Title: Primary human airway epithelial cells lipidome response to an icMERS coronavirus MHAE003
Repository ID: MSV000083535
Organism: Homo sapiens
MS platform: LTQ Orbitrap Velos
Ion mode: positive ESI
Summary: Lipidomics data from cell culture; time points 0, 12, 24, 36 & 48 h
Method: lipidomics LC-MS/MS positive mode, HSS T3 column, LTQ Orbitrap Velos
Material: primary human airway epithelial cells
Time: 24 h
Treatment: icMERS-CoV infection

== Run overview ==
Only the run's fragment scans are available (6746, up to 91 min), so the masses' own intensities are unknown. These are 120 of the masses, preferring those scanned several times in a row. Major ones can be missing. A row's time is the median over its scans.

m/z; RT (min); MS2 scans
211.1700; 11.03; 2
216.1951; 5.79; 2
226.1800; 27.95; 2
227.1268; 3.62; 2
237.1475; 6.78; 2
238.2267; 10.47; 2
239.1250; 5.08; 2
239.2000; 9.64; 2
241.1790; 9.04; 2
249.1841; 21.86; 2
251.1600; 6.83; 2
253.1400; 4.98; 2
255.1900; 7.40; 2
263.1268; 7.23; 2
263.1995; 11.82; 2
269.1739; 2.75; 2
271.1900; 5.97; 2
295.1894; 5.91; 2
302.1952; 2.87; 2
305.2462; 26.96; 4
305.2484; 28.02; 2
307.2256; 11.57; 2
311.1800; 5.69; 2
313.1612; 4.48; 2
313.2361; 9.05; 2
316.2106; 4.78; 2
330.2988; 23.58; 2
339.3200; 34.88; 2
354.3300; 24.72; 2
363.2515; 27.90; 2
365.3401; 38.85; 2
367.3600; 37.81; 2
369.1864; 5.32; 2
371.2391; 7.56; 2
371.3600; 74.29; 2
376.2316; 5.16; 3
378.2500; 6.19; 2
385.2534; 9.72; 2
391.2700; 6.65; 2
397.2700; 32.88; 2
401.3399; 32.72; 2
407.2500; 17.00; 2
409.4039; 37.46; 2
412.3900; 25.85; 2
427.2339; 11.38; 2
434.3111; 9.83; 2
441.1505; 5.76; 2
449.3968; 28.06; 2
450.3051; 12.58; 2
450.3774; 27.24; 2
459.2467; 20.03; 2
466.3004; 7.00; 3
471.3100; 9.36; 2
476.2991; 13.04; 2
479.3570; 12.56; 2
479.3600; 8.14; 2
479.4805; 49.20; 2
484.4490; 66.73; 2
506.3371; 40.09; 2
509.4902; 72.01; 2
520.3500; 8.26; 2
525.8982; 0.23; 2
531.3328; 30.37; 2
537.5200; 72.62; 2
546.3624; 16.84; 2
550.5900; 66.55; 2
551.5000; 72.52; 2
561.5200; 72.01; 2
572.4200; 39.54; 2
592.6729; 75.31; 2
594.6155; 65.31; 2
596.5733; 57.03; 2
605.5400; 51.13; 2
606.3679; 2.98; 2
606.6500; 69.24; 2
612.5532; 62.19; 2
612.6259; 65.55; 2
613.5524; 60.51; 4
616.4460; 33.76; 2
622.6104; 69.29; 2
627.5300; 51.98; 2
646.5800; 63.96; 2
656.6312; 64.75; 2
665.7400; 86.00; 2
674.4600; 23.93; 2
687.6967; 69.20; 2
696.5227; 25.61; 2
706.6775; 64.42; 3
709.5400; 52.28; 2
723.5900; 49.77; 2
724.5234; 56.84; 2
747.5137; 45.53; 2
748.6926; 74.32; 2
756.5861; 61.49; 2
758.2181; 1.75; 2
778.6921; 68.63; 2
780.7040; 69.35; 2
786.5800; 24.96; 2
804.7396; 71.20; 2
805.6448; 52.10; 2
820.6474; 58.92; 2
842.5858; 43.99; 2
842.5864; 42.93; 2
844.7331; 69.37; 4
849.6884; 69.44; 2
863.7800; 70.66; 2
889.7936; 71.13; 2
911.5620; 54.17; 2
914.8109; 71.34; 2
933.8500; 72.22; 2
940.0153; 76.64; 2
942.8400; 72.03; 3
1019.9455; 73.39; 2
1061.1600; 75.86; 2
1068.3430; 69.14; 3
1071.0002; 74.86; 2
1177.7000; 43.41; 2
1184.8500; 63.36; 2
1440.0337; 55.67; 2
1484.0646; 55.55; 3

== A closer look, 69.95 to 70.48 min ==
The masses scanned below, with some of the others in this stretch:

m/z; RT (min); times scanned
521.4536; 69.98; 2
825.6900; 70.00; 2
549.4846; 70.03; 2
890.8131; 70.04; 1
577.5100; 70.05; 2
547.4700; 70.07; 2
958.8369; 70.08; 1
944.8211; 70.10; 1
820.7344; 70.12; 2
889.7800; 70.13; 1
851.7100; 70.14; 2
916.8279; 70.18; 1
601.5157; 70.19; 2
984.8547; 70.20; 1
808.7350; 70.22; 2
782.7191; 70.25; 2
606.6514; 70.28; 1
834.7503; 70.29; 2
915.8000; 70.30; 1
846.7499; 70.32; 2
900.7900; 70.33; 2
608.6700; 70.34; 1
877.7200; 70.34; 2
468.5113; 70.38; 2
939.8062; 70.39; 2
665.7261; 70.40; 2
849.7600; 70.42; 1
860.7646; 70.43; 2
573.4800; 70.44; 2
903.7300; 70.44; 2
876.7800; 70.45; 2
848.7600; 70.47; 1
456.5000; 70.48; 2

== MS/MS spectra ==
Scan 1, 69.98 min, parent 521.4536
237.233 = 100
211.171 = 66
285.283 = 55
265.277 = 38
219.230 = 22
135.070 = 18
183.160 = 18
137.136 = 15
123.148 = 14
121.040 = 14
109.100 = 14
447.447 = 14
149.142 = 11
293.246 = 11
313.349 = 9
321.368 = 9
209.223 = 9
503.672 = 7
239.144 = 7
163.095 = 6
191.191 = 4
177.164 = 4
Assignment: Ion formula C33H61O4+; adduct and structure open. This scan alone may not settle the call.

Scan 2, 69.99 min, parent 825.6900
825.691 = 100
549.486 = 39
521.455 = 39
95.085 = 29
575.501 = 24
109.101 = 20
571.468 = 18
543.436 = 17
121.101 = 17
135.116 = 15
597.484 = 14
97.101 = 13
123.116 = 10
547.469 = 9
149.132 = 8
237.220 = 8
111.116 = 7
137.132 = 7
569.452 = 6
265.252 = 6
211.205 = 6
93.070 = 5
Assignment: Likely formula C51H94O6 ([M+Na]+, ion C51H94NaO6+).

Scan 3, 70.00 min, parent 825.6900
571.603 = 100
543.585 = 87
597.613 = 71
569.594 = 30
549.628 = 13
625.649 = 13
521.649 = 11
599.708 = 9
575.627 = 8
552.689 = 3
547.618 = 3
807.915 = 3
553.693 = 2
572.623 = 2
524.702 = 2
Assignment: Ion formula probably C51H94NaO6+. This scan alone may not settle the call.

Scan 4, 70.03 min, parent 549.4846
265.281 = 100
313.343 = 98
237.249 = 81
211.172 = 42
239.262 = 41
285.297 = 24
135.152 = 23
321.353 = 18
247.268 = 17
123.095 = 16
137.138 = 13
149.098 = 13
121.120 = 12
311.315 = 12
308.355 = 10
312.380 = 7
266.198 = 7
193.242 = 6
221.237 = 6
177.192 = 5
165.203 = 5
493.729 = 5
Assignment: Ion formula C35H65O4+; adduct and structure open. This scan alone may not settle the call.

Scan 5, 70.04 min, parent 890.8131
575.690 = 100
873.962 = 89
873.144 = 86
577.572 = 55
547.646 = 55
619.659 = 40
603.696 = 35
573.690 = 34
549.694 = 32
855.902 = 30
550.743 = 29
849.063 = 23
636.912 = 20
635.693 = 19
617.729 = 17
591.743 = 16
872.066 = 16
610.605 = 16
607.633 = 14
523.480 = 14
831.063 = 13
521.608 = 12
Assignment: Ion formula probably C56H108NO6+.

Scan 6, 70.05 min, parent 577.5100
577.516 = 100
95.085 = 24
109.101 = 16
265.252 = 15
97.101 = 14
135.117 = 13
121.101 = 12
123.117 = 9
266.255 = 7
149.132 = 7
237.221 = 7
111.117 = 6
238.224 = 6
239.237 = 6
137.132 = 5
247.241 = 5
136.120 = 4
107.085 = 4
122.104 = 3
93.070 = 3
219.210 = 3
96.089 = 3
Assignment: By mass alone: 135.117 C10H15+, 121.101 C9H13+, 109.101 C8H13+, 97.101 C7H13+, 95.085 C7H11+.

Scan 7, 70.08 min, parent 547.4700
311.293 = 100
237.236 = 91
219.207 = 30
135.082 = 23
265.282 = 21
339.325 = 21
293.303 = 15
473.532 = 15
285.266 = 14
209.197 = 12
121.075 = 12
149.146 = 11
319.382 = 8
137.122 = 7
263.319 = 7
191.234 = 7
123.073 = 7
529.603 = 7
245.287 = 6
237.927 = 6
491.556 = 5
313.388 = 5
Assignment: Ion formula probably C35H63O4+.

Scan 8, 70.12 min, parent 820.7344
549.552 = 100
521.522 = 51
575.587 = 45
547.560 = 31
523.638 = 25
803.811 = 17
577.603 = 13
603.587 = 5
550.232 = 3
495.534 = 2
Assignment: Ion formula C51H98NO6+; adduct and structure open. This scan alone may not settle the call.

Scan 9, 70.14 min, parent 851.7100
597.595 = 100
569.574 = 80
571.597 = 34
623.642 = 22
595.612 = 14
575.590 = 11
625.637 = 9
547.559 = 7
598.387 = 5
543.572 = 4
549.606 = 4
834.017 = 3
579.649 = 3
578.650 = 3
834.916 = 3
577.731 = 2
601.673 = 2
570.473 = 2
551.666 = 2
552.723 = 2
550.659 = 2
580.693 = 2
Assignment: Likely formula C53H96O6 ([M+Na]+, ion C53H96NaO6+). This scan alone may not settle the call.

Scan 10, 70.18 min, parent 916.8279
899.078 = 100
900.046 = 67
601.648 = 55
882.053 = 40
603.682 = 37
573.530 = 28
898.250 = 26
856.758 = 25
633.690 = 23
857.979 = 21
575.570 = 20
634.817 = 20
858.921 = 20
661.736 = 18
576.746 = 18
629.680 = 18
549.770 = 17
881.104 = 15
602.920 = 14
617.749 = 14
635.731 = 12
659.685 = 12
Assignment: Ion formula probably C58H110NO6+.

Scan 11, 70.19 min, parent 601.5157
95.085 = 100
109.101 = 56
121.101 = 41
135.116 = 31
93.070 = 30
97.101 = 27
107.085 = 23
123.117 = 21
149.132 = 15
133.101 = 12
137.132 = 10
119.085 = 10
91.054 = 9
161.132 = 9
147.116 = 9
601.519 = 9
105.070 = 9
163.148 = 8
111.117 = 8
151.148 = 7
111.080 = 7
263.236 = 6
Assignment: Likely formula C39H70O5 ([M+H-H2O]+, ion C39H69O4+).

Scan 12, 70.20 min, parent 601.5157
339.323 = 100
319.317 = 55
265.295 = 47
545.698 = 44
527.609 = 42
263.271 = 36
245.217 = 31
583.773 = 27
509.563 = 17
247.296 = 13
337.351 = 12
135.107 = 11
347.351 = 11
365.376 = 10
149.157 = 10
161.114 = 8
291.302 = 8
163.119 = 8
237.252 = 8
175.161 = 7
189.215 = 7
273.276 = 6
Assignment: Ion formula probably C39H69O4+. This scan alone may not settle the call. Much of the strong signal is not assigned to this ion.

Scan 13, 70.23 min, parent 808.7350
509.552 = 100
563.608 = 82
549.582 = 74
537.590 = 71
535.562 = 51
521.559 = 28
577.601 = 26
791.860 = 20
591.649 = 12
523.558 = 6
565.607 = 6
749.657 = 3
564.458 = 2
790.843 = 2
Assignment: Ion formula probably C50H98NO6+.

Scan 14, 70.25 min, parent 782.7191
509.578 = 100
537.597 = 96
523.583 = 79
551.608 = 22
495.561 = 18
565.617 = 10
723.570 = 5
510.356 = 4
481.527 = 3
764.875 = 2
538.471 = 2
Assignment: Ion formula probably C48H96NO6+.

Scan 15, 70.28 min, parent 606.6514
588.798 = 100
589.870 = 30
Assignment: Reads as inorganic or metal-containing ion. This scan alone may not settle the call.

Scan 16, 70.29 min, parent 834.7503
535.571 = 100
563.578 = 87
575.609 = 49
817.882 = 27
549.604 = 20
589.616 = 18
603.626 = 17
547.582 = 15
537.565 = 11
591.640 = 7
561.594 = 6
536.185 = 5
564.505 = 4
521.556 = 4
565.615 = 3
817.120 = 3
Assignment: Ion formula C52H100NO6+; adduct and structure open. This scan alone may not settle the call.

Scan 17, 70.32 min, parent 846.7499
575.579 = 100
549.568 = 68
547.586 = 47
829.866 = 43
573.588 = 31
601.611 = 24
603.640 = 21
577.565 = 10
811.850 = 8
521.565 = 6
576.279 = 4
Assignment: Ion formula C53H100NO6+; adduct and structure open. This scan alone may not settle the call.

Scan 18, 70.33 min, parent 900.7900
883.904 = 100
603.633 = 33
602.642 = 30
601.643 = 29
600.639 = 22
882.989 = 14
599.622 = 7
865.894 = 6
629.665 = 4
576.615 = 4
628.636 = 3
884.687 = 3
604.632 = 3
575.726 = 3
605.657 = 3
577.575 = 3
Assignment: Ion formula probably C57H104NO6+. The selected precursor is its M+2 isotope peak.

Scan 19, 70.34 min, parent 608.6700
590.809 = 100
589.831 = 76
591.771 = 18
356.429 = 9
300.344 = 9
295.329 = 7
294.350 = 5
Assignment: Reads as inorganic or metal-containing ion.

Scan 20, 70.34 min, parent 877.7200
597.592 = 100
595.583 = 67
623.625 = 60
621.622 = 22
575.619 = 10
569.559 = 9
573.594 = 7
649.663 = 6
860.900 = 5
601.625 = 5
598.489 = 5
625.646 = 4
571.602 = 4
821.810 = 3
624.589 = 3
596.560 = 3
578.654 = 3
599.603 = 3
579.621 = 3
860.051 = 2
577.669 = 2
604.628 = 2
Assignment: Likely formula C55H98O6 ([M+Na]+, ion C55H98NaO6+). This scan alone may not settle the call.

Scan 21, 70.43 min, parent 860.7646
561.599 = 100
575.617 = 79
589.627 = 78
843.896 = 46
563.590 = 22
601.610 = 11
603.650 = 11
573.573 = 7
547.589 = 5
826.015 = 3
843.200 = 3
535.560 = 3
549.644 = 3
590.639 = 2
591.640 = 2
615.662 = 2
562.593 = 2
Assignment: Ion formula C54H102NO6+; adduct and structure open. This scan alone may not settle the call.

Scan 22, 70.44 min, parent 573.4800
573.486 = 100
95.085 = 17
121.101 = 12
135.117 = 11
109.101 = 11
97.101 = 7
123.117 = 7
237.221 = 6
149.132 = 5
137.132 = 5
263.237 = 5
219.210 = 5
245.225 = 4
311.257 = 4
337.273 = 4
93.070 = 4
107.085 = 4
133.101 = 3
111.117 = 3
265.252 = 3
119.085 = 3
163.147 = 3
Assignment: Formula candidates: C32H65N2O6+ 0.35. By mass alone: 135.117 C10H15+, 121.101 C9H13+, 109.101 C8H13+, 97.101 C7H13+, 95.085 C7H11+.

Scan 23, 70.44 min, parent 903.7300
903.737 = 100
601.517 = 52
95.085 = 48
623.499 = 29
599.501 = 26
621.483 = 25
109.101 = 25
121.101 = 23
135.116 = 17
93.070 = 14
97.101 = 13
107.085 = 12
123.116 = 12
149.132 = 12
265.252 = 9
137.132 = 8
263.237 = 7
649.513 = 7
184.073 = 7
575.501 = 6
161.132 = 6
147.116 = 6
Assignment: Likely formula C57H100O6 ([M+Na]+, ion C57H100NaO6+). Likely class: Glycerolipids.

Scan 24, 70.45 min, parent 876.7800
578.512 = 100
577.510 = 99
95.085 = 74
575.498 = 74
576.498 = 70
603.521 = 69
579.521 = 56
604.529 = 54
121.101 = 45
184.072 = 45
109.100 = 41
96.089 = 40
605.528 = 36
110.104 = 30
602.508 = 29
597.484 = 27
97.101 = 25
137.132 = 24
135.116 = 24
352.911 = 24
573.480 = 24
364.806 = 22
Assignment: By mass alone: 137.132 C10H17+, 121.101 C9H13+, 109.100 C8H13+, 97.101 C7H13+, 95.085 C7H11+.

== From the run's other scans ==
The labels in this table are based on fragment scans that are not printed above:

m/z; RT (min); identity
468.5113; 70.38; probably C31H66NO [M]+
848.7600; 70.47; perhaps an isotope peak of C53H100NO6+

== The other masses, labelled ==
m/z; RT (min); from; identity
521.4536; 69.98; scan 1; probably C33H61O4+
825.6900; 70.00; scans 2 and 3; probably C51H94O6 [M+Na]+
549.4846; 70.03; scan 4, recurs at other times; probably C35H65O4+ (perhaps background, or a peak's tail)
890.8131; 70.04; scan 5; tentatively C56H108NO6+
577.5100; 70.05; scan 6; unknown
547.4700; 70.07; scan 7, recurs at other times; tentatively C35H63O4+ (perhaps background, or a peak's tail)
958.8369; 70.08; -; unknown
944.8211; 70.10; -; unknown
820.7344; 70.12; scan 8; probably C51H98NO6+
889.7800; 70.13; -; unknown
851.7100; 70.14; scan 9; probably C53H96O6 [M+Na]+
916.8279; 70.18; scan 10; tentatively C58H110NO6+
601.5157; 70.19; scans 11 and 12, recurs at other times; probably C39H70O5 [M+H-H2O]+ (perhaps background, or a peak's tail)
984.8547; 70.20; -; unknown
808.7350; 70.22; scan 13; tentatively C50H98NO6+
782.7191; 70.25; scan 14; tentatively C48H96NO6+
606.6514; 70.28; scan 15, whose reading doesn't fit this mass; unknown
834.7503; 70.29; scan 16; probably C52H100NO6+
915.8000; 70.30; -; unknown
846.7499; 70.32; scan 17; probably C53H100NO6+
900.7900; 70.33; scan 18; perhaps an isotope peak of C57H104NO6+
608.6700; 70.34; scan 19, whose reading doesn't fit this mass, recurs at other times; unknown (perhaps background, or a peak's tail)
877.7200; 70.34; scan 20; probably C55H98O6 [M+Na]+
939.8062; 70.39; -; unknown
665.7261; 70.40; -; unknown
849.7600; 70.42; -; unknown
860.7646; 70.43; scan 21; probably C54H102NO6+
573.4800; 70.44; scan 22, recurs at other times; unknown (perhaps background, or a peak's tail)
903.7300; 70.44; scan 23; probably C57H100O6 [M+Na]+
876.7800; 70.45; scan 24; unknown
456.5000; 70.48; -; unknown